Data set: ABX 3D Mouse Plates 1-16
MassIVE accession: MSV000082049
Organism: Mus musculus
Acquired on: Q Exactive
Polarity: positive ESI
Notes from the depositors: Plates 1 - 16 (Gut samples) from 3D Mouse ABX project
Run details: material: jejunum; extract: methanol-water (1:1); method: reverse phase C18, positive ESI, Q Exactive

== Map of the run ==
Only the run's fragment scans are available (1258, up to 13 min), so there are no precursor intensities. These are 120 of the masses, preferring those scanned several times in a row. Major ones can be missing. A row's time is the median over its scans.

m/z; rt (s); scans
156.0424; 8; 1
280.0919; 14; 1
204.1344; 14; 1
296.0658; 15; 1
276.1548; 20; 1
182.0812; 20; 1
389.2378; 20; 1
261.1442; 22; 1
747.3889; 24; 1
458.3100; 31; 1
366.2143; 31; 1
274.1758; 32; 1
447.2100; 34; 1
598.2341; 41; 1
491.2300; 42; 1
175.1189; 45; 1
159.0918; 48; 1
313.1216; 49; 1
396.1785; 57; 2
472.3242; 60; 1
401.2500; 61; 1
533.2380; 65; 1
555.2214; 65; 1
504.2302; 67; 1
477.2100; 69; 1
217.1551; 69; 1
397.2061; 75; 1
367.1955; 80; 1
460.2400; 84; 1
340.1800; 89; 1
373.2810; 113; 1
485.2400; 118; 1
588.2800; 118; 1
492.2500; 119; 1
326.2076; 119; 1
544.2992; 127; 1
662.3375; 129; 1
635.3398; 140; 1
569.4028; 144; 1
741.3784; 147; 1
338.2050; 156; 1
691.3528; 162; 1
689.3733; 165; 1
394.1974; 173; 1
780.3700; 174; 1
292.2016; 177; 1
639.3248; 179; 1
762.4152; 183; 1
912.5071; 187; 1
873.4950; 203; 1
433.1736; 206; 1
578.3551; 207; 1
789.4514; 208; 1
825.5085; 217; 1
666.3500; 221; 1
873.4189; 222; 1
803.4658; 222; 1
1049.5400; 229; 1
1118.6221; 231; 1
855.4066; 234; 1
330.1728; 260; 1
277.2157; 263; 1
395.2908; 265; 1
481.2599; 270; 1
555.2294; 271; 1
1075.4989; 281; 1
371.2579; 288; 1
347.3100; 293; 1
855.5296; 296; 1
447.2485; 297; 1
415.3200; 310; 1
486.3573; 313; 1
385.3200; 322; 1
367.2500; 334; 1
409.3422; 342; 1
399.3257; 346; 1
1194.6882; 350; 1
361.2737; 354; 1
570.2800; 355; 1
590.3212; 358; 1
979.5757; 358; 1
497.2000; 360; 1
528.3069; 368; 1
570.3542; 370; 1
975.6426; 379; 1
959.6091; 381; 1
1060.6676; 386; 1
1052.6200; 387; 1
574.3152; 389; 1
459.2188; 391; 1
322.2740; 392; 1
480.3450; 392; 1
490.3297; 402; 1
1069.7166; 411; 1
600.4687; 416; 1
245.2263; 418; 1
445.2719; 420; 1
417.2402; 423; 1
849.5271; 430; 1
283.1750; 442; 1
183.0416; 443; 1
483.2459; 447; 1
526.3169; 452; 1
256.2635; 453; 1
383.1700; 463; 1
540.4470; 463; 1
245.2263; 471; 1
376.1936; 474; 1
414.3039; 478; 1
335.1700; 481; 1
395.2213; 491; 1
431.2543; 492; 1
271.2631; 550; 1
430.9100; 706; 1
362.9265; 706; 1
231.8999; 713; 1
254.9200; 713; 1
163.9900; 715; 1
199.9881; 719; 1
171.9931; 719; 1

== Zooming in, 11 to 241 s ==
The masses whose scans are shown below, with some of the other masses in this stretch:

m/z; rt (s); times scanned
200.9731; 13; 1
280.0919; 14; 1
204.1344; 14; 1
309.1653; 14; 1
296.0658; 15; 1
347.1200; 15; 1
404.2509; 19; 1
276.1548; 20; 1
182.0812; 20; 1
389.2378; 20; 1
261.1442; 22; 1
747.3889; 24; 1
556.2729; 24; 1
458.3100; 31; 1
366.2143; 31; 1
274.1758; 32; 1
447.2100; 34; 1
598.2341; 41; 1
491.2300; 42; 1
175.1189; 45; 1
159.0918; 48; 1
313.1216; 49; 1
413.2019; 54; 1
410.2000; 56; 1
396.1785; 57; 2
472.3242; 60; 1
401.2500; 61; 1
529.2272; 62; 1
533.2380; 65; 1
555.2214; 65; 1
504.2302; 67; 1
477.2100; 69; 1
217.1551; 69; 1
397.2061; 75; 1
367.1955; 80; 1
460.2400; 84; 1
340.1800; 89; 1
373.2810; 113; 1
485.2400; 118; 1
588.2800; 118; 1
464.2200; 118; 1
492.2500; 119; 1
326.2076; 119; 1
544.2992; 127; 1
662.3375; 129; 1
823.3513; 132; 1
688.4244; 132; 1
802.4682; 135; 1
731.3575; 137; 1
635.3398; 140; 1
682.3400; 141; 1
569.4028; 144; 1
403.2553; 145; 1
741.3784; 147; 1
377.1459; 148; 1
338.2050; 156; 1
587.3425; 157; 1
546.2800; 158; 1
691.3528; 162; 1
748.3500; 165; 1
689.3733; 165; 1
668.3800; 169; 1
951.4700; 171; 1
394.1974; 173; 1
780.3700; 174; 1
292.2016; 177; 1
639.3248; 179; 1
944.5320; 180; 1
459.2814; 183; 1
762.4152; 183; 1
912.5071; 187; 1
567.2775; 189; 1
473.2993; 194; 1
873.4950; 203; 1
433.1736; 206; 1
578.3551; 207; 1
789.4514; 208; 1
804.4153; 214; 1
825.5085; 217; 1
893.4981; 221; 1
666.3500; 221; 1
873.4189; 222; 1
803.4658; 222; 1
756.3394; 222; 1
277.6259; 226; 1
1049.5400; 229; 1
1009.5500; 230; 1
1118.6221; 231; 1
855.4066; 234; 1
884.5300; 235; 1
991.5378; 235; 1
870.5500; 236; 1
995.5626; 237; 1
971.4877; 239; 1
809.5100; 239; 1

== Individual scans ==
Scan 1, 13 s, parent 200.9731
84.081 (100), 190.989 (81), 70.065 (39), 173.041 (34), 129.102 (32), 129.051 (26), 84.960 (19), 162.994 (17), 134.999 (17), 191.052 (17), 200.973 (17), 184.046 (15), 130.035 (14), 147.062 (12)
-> Ion formula probably C7H2N2NaO2S+. Another ion of the same compound would help confirm this. Much of the strong signal is not assigned to this ion.

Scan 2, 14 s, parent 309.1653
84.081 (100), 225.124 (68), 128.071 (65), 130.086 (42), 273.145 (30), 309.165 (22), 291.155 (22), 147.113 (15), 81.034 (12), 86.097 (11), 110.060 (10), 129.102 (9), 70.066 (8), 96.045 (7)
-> Formula C12H24N2O7, ion [M+H]+. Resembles fructosyl-lysine (O=C(O)C(N)CCCCNCC(=O)C(O)C(O)C(O)CO) but not peak for peak; possibly an isomer.
Assigned peaks:
  m/z 81.034 C5H5O+
  m/z 84.081 C5H10N+
  m/z 86.097 C5H12N+
  m/z 96.045 C5H6NO+
  m/z 110.060 C6H8NO+
  m/z 128.071 C6H10NO2+ (loss of C6H15NO5)
  m/z 130.086 C6H12NO2+ (loss of C6H13NO5)
  m/z 147.113 C6H15N2O2+ (loss of C6H10O5)
  m/z 225.124 C11H17N2O3+
  m/z 273.145 C12H21N2O5+ (loss of 2 H2O)
  m/z 291.155 C12H23N2O6+ (loss of H2O)
  m/z 309.165 C12H25N2O7+ (precursor)

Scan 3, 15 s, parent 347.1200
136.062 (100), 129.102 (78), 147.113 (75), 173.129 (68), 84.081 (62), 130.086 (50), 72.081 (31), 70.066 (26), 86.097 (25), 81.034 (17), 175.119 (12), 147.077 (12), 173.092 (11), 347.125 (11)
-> Elutes with scan 2, and together they fit one molecule, C12H24N2O7, as [M+H]+ there and [M+K]+ here. Going by this scan only: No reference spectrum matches. Formula: undetermined. Fragments with one fitting formula: 173.129 C8H17N2O2+, 173.092 C7H13N2O3+, 147.113 C6H15N2O2+, 147.077 C5H11N2O3+, 136.062 C5H6N5+, 130.086 C6H12NO2+, 86.097 C5H12N+, 84.081 C5H10N+, 81.034 C5H5O+, 72.081 C4H10N+, 70.066 C4H8N+. Often a marker: 136.062 (protonated adenine), 86.097 (leucine or isoleucine immonium), 84.081 (lysine or pipecolate immonium); isomers are possible.

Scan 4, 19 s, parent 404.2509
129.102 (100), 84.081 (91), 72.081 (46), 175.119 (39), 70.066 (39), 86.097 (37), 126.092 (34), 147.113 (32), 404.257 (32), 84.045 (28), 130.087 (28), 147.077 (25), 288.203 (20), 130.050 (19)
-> Ion C17H34N5O6+, likely [M+H]+ of C17H33N5O6; structure open. A better scan would help confirm this. Confidence 0.84.
Assigned peaks:
  m/z 70.066 C4H8N+
  m/z 72.081 C4H10N+
  m/z 84.045 C4H6NO+
  m/z 84.081 C5H10N+
  m/z 86.097 C5H12N+
  m/z 126.092 C7H12NO+
  m/z 130.050 C5H8NO3+
  m/z 130.087 C6H12NO2+
  m/z 147.077 C5H11N2O3+
  m/z 147.113 C6H15N2O2+
  m/z 175.119 C6H15N4O2+
  m/z 288.203 C12H26N5O3+ (loss of C5H8O3)

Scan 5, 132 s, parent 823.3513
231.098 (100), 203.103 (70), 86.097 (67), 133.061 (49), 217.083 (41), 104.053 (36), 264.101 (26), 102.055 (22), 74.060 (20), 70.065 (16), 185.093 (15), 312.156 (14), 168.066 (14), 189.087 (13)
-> Ion C32H55N8O15S+, likely [M+H]+ of C32H54N8O15S; structure open. Confidence 0.90.
Assigned peaks:
  m/z 70.065 C4H8N+
  m/z 74.060 C3H8NO+
  m/z 86.097 C5H12N+
  m/z 102.055 C4H8NO2+
  m/z 104.053 C4H10NS+
  m/z 133.061 C4H9N2O3+
  m/z 189.087 C7H13N2O4+
  m/z 203.103 C8H15N2O4+
  m/z 312.156 C14H22N3O5+

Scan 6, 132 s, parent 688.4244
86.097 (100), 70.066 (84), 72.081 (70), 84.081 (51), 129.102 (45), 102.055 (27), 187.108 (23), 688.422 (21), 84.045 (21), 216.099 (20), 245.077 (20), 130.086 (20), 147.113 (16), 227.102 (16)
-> Ion formula probably C31H58N7O10+. Confidence 0.67.
Assigned peaks:
  m/z 70.066 C4H8N+
  m/z 72.081 C4H10N+
  m/z 84.045 C4H6NO+
  m/z 84.081 C5H10N+
  m/z 86.097 C5H12N+
  m/z 102.055 C4H8NO2+
  m/z 130.086 C6H12NO2+
  m/z 147.113 C6H15N2O2+
  m/z 187.108 C8H15N2O3+
  m/z 227.102 C10H15N2O4+
  m/z 245.077 C9H13N2O6+
  m/z 688.422 C31H58N7O10+ (precursor)

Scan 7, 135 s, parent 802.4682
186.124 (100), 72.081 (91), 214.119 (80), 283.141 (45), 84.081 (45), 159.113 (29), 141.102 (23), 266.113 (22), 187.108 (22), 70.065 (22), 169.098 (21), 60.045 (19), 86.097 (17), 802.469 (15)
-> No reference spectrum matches. Formula: undetermined. Fragments with one fitting formula: 169.098 C8H13N2O2+, 159.113 C7H15N2O2+, 141.102 C7H13N2O+, 86.097 C5H12N+, 84.081 C5H10N+, 72.081 C4H10N+, 70.065 C4H8N+, 60.045 C2H6NO+. Often a marker: 86.097 (leucine or isoleucine immonium), 84.081 (lysine or pipecolate immonium), 70.065 (proline immonium); isomers are possible.

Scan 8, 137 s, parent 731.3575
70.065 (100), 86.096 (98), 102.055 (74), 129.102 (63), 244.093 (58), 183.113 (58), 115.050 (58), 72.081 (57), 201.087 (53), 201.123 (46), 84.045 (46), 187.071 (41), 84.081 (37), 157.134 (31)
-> Ion C30H51N8O13+, likely [M+H]+ of C30H50N8O13; structure open. Confidence 0.84.
Assigned peaks:
  m/z 70.065 C4H8N+
  m/z 72.081 C4H10N+
  m/z 84.045 C4H6NO+
  m/z 84.081 C5H10N+
  m/z 86.096 C5H12N+
  m/z 102.055 C4H8NO2+
  m/z 115.050 C4H7N2O2+
  m/z 157.134 C8H17N2O+
  m/z 183.113 C9H15N2O2+
  m/z 187.071 C7H11N2O4+
  m/z 201.087 C8H13N2O4+
  m/z 201.123 C9H17N2O3+
  m/z 244.093 C9H14N3O5+

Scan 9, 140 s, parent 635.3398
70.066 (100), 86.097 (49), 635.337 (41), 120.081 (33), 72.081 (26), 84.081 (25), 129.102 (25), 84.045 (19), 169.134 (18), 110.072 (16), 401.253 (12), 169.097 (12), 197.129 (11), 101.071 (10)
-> Ion formula probably C28H48N6NaO9+. Another ion of the same compound would help confirm this. Confidence 0.67.
Assigned peaks:
  m/z 70.066 C4H8N+
  m/z 72.081 C4H10N+
  m/z 84.045 C4H6NO+
  m/z 84.081 C5H10N+
  m/z 86.097 C5H12N+
  m/z 101.071 C4H9N2O+
  m/z 110.072 C5H8N3+
  m/z 120.081 C8H10N+
  m/z 169.097 C8H13N2O2+
  m/z 169.134 C9H17N2O+
  m/z 197.129 C10H17N2O2+
  m/z 635.337 C28H48N6NaO9+ (precursor)

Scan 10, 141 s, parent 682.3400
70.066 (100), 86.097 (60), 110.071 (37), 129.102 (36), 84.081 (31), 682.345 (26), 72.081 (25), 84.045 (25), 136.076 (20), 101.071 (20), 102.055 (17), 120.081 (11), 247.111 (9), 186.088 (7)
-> Ion formula probably C30H48N7O11+. Another ion of the same compound would help confirm this. Confidence 0.68.
Assigned peaks:
  m/z 70.066 C4H8N+
  m/z 72.081 C4H10N+
  m/z 84.045 C4H6NO+
  m/z 84.081 C5H10N+
  m/z 86.097 C5H12N+
  m/z 101.071 C4H9N2O+
  m/z 102.055 C4H8NO2+
  m/z 110.071 C5H8N3+
  m/z 120.081 C8H10N+
  m/z 136.076 C8H10NO+
  m/z 186.088 C7H12N3O3+
  m/z 247.111 C18H15O+
  m/z 682.345 C30H48N7O11+ (precursor)

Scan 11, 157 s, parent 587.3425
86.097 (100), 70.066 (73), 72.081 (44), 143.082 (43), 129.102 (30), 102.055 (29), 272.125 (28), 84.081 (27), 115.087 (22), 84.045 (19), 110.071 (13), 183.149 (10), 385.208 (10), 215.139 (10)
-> Ion C26H47N6O9+, likely [M+H]+ of C26H46N6O9; structure open. A better scan would help confirm this. Confidence 0.75.
Assigned peaks:
  m/z 70.066 C4H8N+
  m/z 72.081 C4H10N+
  m/z 84.045 C4H6NO+
  m/z 84.081 C5H10N+
  m/z 86.097 C5H12N+
  m/z 102.055 C4H8NO2+
  m/z 110.071 C5H8N3+
  m/z 115.087 C5H11N2O+
  m/z 143.082 C6H11N2O2+
  m/z 183.149 C10H19N2O+
  m/z 215.139 C10H19N2O3+
  m/z 272.125 C11H18N3O5+
  m/z 385.208 C17H29N4O6+

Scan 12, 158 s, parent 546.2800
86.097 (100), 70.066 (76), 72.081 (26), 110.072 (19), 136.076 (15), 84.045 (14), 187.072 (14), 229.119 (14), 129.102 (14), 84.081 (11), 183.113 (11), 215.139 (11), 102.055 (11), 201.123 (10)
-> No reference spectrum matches. Formula candidates: C28H40N3O8+, score 0.19. Fragments with one fitting formula: 136.076 C8H10NO+, 110.072 C5H8N3+, 102.055 C4H8NO2+, 86.097 C5H12N+, 84.081 C5H10N+, 84.045 C4H6NO+, 72.081 C4H10N+, 70.066 C4H8N+. Often a marker: 110.072 (histidine immonium), 86.097 (leucine or isoleucine immonium), 70.066 (proline immonium); isomers are possible.

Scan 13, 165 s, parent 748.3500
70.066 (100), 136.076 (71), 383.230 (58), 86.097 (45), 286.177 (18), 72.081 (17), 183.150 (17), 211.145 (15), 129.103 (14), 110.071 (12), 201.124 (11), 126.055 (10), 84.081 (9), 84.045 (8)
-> Ion formula probably C34H50N7O12+. Confidence 0.66.
Assigned peaks:
  m/z 70.066 C4H8N+
  m/z 72.081 C4H10N+
  m/z 84.045 C4H6NO+
  m/z 84.081 C5H10N+
  m/z 86.097 C5H12N+
  m/z 110.071 C5H8N3+
  m/z 126.055 C6H8NO2+
  m/z 136.076 C8H10NO+
  m/z 183.150 C10H19N2O+
  m/z 201.124 C9H17N2O3+
  m/z 211.145 C11H19N2O2+
  m/z 383.230 C18H31N4O5+
Candidates for C34H49N7O12 [M+H]+, with the chance of each:
  CC(C)CC(NC(=O)C1CCCN1C(=O)C1CCCN1C(=O)C(CC(=O)O)NC(=O)C(CO)NC(=O)C(N)Cc1ccc(O)cc1)C(=O)NCC(=O)O (in silico), p=0.12
  other, p=0.88

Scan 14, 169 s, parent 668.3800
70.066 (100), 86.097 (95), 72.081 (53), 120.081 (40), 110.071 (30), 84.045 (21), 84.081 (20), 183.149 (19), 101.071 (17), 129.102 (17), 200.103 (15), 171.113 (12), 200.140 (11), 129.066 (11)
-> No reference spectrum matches. Formula: undetermined. Fragments with one fitting formula: 129.066 C5H9N2O2+, 120.081 C8H10N+, 110.071 C5H8N3+, 101.071 C4H9N2O+, 86.097 C5H12N+, 84.081 C5H10N+, 84.045 C4H6NO+, 72.081 C4H10N+, 70.066 C4H8N+. Often a marker: 120.081 (phenylalanine immonium), 110.071 (histidine immonium), 86.097 (leucine or isoleucine immonium); isomers are possible.

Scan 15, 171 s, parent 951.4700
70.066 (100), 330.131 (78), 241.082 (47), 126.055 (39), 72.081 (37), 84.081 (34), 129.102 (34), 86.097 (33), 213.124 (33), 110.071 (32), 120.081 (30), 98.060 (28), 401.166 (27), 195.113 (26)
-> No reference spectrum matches. Formula: undetermined. Fragments with one fitting formula: 126.055 C6H8NO2+, 120.081 C8H10N+, 110.071 C5H8N3+, 98.060 C5H8NO+, 86.097 C5H12N+, 84.081 C5H10N+, 72.081 C4H10N+, 70.066 C4H8N+. Often a marker: 120.081 (phenylalanine immonium), 110.071 (histidine immonium), 86.097 (leucine or isoleucine immonium); isomers are possible.

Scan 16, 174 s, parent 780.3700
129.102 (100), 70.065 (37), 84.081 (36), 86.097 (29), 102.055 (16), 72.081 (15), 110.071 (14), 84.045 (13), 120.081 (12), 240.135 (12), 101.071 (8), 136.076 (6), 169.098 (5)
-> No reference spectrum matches. Formula: undetermined. Fragments with one fitting formula: 136.076 C8H10NO+, 120.081 C8H10N+, 110.071 C5H8N3+, 102.055 C4H8NO2+, 101.071 C4H9N2O+, 86.097 C5H12N+, 84.081 C5H10N+, 84.045 C4H6NO+, 72.081 C4H10N+, 70.065 C4H8N+. Often a marker: 86.097 (leucine or isoleucine immonium), 84.081 (lysine or pipecolate immonium), 70.065 (proline immonium); isomers are possible.

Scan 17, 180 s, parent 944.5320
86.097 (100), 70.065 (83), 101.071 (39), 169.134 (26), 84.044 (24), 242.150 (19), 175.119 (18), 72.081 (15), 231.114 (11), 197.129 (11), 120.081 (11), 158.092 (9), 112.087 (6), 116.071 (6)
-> Ion formula probably C43H70N13O11+. Confidence 0.69.
Assigned peaks:
  m/z 70.065 C4H8N+
  m/z 72.081 C4H10N+
  m/z 84.044 C4H6NO+
  m/z 86.097 C5H12N+
  m/z 101.071 C4H9N2O+
  m/z 112.087 C5H10N3+
  m/z 116.071 C5H10NO2+
  m/z 120.081 C8H10N+
  m/z 158.092 C6H12N3O2+
  m/z 169.134 C9H17N2O+
  m/z 175.119 C6H15N4O2+
  m/z 197.129 C10H17N2O2+
  m/z 231.114 C13H15N2O2+
  m/z 242.150 C11H20N3O3+

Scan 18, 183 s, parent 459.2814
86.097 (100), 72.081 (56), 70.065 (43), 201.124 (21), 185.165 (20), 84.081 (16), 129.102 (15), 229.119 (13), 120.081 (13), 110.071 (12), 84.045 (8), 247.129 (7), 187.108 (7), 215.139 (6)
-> Ion formula probably C21H39N4O7+. Confidence 0.70.
Assigned peaks:
  m/z 70.065 C4H8N+
  m/z 72.081 C4H10N+
  m/z 84.045 C4H6NO+
  m/z 84.081 C5H10N+
  m/z 86.097 C5H12N+
  m/z 110.071 C5H8N3+
  m/z 120.081 C8H10N+
  m/z 185.165 C10H21N2O+
  m/z 187.108 C8H15N2O3+
  m/z 201.124 C9H17N2O3+
  m/z 215.139 C10H19N2O3+
  m/z 229.119 C10H17N2O4+
  m/z 247.129 C10H19N2O5+

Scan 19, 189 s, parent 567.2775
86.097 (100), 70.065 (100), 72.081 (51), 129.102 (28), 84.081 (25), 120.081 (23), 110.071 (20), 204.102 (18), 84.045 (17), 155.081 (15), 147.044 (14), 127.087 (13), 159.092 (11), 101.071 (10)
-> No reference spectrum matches. Formula: undetermined. Fragments with one fitting formula: 159.092 C10H11N2+, 127.087 C6H11N2O+, 120.081 C8H10N+, 110.071 C5H8N3+, 101.071 C4H9N2O+, 86.097 C5H12N+, 84.081 C5H10N+, 84.045 C4H6NO+, 72.081 C4H10N+, 70.065 C4H8N+. Often a marker: 120.081 (phenylalanine immonium), 110.071 (histidine immonium), 86.097 (leucine or isoleucine immonium); isomers are possible.

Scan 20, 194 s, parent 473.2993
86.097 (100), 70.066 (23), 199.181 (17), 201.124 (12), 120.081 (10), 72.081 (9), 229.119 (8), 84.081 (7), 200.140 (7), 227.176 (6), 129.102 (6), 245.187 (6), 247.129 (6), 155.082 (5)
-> Ion formula probably C22H41N4O7+. A better scan would help confirm this. Confidence 0.72.
Assigned peaks:
  m/z 70.066 C4H8N+
  m/z 72.081 C4H10N+
  m/z 84.081 C5H10N+
  m/z 86.097 C5H12N+
  m/z 120.081 C8H10N+
  m/z 155.082 C7H11N2O2+
  m/z 199.181 C11H23N2O+
  m/z 200.140 C9H18N3O2+
  m/z 201.124 C9H17N2O3+
  m/z 227.176 C12H23N2O2+
  m/z 229.119 C10H17N2O4+
  m/z 245.187 C12H25N2O3+
  m/z 247.129 C10H19N2O5+

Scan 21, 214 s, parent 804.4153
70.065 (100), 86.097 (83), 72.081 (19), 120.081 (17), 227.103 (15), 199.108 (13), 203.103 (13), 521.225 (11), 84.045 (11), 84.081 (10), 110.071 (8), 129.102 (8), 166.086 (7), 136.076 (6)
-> Ion formula probably C38H58N7O12+. Confidence 0.74.
Assigned peaks:
  m/z 70.065 C4H8N+
  m/z 72.081 C4H10N+
  m/z 84.045 C4H6NO+
  m/z 84.081 C5H10N+
  m/z 86.097 C5H12N+
  m/z 110.071 C5H8N3+
  m/z 120.081 C8H10N+
  m/z 136.076 C8H10NO+
  m/z 166.086 C9H12NO2+
  m/z 199.108 C9H15N2O3+
  m/z 203.103 C8H15N2O4+
  m/z 227.103 C10H15N2O4+
  m/z 521.225 C24H33N4O9+

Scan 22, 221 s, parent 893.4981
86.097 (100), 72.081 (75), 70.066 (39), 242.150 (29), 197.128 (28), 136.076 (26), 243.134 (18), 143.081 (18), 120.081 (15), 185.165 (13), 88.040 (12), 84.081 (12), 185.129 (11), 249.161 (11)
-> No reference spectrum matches. Formula: undetermined. Fragments with one fitting formula: 143.081 C6H11N2O2+, 136.076 C8H10NO+, 120.081 C8H10N+, 88.040 C3H6NO2+, 86.097 C5H12N+, 84.081 C5H10N+, 72.081 C4H10N+, 70.066 C4H8N+. Often a marker: 136.076 (tyrosine immonium), 120.081 (phenylalanine immonium), 86.097 (leucine or isoleucine immonium); isomers are possible.

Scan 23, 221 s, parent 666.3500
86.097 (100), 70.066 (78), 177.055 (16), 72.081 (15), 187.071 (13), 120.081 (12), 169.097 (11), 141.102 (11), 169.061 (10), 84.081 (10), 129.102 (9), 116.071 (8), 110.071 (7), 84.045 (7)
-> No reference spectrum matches. Formula: undetermined. Fragments with one fitting formula: 169.061 C7H9N2O3+, 141.102 C7H13N2O+, 120.081 C8H10N+, 116.071 C5H10NO2+, 110.071 C5H8N3+, 86.097 C5H12N+, 84.081 C5H10N+, 84.045 C4H6NO+, 72.081 C4H10N+, 70.066 C4H8N+. Often a marker: 86.097 (leucine or isoleucine immonium), 70.066 (proline immonium); isomers are possible.

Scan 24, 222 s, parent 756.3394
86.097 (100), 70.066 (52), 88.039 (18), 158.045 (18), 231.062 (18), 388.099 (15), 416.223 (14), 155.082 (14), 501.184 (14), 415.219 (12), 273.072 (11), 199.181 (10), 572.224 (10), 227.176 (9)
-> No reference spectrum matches. Formula candidates: C31H54N3O18+, score 0.18. Fragments with one fitting formula: 155.082 C7H11N2O2+, 88.039 C3H6NO2+, 86.097 C5H12N+, 70.066 C4H8N+. Often a marker: 86.097 (leucine or isoleucine immonium), 70.066 (proline immonium); isomers are possible.

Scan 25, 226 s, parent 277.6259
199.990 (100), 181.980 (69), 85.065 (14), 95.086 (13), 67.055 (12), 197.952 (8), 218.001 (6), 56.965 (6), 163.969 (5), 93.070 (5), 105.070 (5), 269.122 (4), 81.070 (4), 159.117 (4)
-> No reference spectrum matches. Formula: undetermined. Fragments with one fitting formula: 67.055 C5H7+.

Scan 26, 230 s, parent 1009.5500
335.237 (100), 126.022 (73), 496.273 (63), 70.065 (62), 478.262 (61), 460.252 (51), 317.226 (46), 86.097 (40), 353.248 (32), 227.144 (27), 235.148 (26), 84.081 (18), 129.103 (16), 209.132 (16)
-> Ion formula probably C52H85N2O13S2+. Another ion of the same compound would help confirm this. Confidence 0.70.
Assigned peaks:
  m/z 70.065 C4H8N+
  m/z 84.081 C5H10N+
  m/z 86.097 C5H12N+
  m/z 126.022 C2H8NO3S+
  m/z 227.144 C16H19O+
  m/z 460.252 C26H38NO4S+

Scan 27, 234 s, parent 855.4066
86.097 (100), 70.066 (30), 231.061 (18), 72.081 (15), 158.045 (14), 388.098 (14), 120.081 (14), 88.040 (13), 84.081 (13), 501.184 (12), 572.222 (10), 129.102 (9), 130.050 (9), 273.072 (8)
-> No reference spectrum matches. Formula: undetermined. Fragments with one fitting formula: 130.050 C5H8NO3+, 120.081 C8H10N+, 88.040 C3H6NO2+, 86.097 C5H12N+, 84.081 C5H10N+, 72.081 C4H10N+, 70.066 C4H8N+. Often a marker: 86.097 (leucine or isoleucine immonium), 70.066 (proline immonium); isomers are possible.

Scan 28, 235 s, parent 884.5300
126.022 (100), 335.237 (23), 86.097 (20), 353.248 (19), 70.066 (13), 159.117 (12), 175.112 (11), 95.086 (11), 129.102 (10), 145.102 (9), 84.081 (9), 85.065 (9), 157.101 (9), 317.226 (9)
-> Ion formula probably C42H82N3O12S2+. Another ion of the same compound would help confirm this. Confidence 0.61.
Assigned peaks:
  m/z 70.066 C4H8N+
  m/z 84.081 C5H10N+
  m/z 85.065 C5H9O+
  m/z 86.097 C5H12N+
  m/z 95.086 C7H11+
  m/z 126.022 C2H8NO3S+
  m/z 145.102 C11H13+
  m/z 157.101 C12H13+
  m/z 159.117 C12H15+
  m/z 175.112 C12H15O+

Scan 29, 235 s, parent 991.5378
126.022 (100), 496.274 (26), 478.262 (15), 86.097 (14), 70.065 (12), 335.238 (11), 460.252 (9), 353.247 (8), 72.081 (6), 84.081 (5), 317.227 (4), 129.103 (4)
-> Ion formula probably C52H83N2O12S2+. Confidence 0.71.
Assigned peaks:
  m/z 70.065 C4H8N+
  m/z 72.081 C4H10N+
  m/z 84.081 C5H10N+
  m/z 86.097 C5H12N+
  m/z 126.022 C2H8NO3S+
  m/z 460.252 C26H38NO4S+

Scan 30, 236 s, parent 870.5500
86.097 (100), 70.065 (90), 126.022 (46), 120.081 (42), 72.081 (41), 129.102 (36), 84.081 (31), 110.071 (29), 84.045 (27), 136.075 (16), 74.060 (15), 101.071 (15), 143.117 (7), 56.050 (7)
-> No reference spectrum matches. Formula: undetermined. Fragments with one fitting formula: 120.081 C8H10N+, 110.071 C5H8N3+, 101.071 C4H9N2O+, 86.097 C5H12N+, 84.081 C5H10N+, 84.045 C4H6NO+, 74.060 C3H8NO+, 72.081 C4H10N+, 70.065 C4H8N+, 56.050 C3H6N+. Often a marker: 120.081 (phenylalanine immonium), 110.071 (histidine immonium), 86.097 (leucine or isoleucine immonium); isomers are possible.

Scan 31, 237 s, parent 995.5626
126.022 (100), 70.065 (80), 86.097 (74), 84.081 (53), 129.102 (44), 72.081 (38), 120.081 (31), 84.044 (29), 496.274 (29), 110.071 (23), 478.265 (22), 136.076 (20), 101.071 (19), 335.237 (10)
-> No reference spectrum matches. Formula: undetermined. Fragments with one fitting formula: 136.076 C8H10NO+, 120.081 C8H10N+, 110.071 C5H8N3+, 101.071 C4H9N2O+, 86.097 C5H12N+, 84.081 C5H10N+, 84.044 C4H6NO+, 72.081 C4H10N+, 70.065 C4H8N+. Often a marker: 136.076 (tyrosine immonium), 120.081 (phenylalanine immonium), 110.071 (histidine immonium); isomers are possible.

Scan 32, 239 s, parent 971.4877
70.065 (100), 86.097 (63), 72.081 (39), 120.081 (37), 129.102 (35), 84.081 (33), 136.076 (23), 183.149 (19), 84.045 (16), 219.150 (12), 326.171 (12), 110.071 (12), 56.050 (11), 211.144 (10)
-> Ion C50H67N8O12+, likely [M+H]+ of C50H66N8O12; structure open. A better scan would help confirm this. Confidence 0.77.
Assigned peaks:
  m/z 56.050 C3H6N+
  m/z 70.065 C4H8N+
  m/z 72.081 C4H10N+
  m/z 84.045 C4H6NO+
  m/z 84.081 C5H10N+
  m/z 86.097 C5H12N+
  m/z 110.071 C5H8N3+
  m/z 120.081 C8H10N+
  m/z 136.076 C8H10NO+
  m/z 183.149 C10H19N2O+
  m/z 211.144 C11H19N2O2+
  m/z 219.150 C13H19N2O+

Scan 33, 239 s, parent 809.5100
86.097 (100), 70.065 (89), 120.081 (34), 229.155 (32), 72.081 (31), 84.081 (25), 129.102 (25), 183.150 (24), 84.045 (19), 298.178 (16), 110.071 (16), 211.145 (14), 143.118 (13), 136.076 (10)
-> [M+H]+ of C39H68N8O10; a weak lead is CCC(C)C(NC(=O)C(N)CO)C(=O)NC(C(=O)N1CCCC1C(=O)NCC(=O)NC(CC(C)C)C(=O)N1CCCC1C(=O)NC(CC(C)C)C(=O)O)C(C)CC or something close to it. Confidence 0.51.
Assigned peaks:
  m/z 70.065 C4H8N+
  m/z 72.081 C4H10N+
  m/z 84.045 C4H6NO+
  m/z 84.081 C5H10N+
  m/z 86.097 C5H12N+
  m/z 110.071 C5H8N3+
  m/z 120.081 C8H10N+
  m/z 136.076 C8H10NO+
  m/z 143.118 C7H15N2O+
  m/z 183.150 C10H19N2O+
  m/z 211.145 C11H19N2O2+
  m/z 229.155 C11H21N2O3+

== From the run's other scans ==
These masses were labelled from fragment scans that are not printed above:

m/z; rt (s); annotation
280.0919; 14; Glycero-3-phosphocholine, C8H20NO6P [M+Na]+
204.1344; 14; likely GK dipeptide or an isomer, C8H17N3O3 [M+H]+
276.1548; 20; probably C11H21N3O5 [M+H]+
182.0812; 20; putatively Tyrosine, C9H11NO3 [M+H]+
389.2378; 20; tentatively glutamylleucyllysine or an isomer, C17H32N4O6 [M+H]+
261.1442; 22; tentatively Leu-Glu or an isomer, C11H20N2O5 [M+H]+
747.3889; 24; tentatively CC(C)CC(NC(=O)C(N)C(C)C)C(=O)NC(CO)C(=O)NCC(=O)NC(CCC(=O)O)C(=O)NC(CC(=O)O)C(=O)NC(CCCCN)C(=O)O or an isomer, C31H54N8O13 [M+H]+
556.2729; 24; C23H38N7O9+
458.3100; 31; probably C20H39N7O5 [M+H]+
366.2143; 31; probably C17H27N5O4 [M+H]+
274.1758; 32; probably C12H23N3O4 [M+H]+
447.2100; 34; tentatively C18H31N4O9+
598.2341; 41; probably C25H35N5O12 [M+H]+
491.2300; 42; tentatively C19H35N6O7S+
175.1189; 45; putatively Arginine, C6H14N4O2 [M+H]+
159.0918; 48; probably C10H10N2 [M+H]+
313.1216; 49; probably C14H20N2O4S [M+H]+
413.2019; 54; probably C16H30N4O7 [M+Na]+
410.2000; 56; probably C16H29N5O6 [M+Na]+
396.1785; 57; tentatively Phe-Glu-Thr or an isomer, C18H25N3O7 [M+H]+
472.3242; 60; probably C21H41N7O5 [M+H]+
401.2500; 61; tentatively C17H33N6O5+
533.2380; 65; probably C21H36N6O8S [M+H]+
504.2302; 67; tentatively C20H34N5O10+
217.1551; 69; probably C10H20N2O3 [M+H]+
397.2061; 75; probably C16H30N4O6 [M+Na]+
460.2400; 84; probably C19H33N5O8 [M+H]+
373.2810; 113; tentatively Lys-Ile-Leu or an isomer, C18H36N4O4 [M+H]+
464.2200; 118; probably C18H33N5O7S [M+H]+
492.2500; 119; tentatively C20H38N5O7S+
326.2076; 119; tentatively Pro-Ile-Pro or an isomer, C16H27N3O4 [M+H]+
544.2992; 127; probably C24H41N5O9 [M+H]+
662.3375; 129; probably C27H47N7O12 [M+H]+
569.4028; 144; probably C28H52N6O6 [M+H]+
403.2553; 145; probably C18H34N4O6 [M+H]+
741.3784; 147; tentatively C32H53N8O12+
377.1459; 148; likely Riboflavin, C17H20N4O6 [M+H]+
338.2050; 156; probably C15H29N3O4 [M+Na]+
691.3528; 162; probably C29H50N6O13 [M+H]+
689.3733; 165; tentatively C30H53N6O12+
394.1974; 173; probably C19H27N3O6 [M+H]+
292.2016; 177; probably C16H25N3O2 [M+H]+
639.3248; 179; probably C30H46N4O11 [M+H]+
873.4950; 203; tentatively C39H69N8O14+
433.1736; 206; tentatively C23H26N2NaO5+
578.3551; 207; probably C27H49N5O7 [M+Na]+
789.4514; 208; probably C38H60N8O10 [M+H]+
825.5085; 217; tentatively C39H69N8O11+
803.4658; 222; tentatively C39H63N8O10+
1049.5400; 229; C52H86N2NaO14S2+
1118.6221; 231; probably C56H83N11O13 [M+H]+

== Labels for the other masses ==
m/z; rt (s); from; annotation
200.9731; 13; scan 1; tentatively C7H2N2NaO2S+ (the spectrum may be mixed)
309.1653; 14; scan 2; tentatively fructosyl-lysine or an isomer, C12H24N2O7 [M+H]+
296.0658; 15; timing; probably [M+K]+ of the molecule that gives 280.0919 (Glycero-3-phosphocholine)
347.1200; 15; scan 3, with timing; probably [M+K]+ of the molecule that gives 309.1653 (tentatively fructosyl-lysine or an isomer)
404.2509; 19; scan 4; probably C17H33N5O6 [M+H]+
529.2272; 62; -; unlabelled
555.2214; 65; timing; probably [M+Na]+ of the molecule that gives 533.2380 (C21H36N6O8S)
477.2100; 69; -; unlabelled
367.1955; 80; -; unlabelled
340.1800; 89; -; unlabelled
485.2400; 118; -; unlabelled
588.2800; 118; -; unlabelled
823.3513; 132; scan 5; probably C32H54N8O15S [M+H]+
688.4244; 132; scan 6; tentatively C31H58N7O10+
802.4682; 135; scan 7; unlabelled
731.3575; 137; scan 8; probably C30H50N8O13 [M+H]+
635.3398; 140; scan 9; tentatively C28H48N6NaO9+
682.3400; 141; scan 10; tentatively C30H48N7O11+
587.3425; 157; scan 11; probably C26H46N6O9 [M+H]+
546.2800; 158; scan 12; unlabelled
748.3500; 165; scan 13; tentatively C34H50N7O12+
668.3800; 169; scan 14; unlabelled
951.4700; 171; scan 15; unlabelled
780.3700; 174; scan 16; unlabelled
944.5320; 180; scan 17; tentatively C43H70N13O11+
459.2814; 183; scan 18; tentatively C21H39N4O7+
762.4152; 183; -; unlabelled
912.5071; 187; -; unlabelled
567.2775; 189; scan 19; unlabelled
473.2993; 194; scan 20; tentatively C22H41N4O7+
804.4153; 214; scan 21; tentatively C38H58N7O12+
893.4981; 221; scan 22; unlabelled
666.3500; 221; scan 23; unlabelled
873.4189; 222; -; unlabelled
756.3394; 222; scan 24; unlabelled
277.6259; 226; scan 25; unlabelled
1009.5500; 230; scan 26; tentatively C52H85N2O13S2+
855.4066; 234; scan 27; unlabelled
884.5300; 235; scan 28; tentatively C42H82N3O12S2+
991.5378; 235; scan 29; tentatively C52H83N2O12S2+
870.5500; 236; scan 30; unlabelled
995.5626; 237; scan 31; unlabelled
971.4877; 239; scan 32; probably C50H66N8O12 [M+H]+
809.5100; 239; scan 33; tentatively CCC(C)C(NC(=O)C(N)CO)C(=O)NC(C(=O)N1CCCC1C(=O)NCC(=O)NC(CC(C)C)C(=O)N1CCCC1C(=O)NC(CC(C)C)C(=O)O)C(C)CC or an isomer, C39H68N8O10 [M+H]+

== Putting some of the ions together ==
- At 14 s, 2 masses probably come from one molecule, Glycero-3-phosphocholine (C8H20NO6P): 280.0919 [M+Na]+ and 296.0658 [M+K]+.
- At 14 s, 2 masses probably come from one molecule, tentatively fructosyl-lysine or an isomer (C12H24N2O7): 309.1653 [M+H]+ and 347.1200 [M+K]+.
- At 65 s, 2 masses probably come from one molecule, C21H36N6O8S: 533.2380 [M+H]+ and 555.2214 [M+Na]+.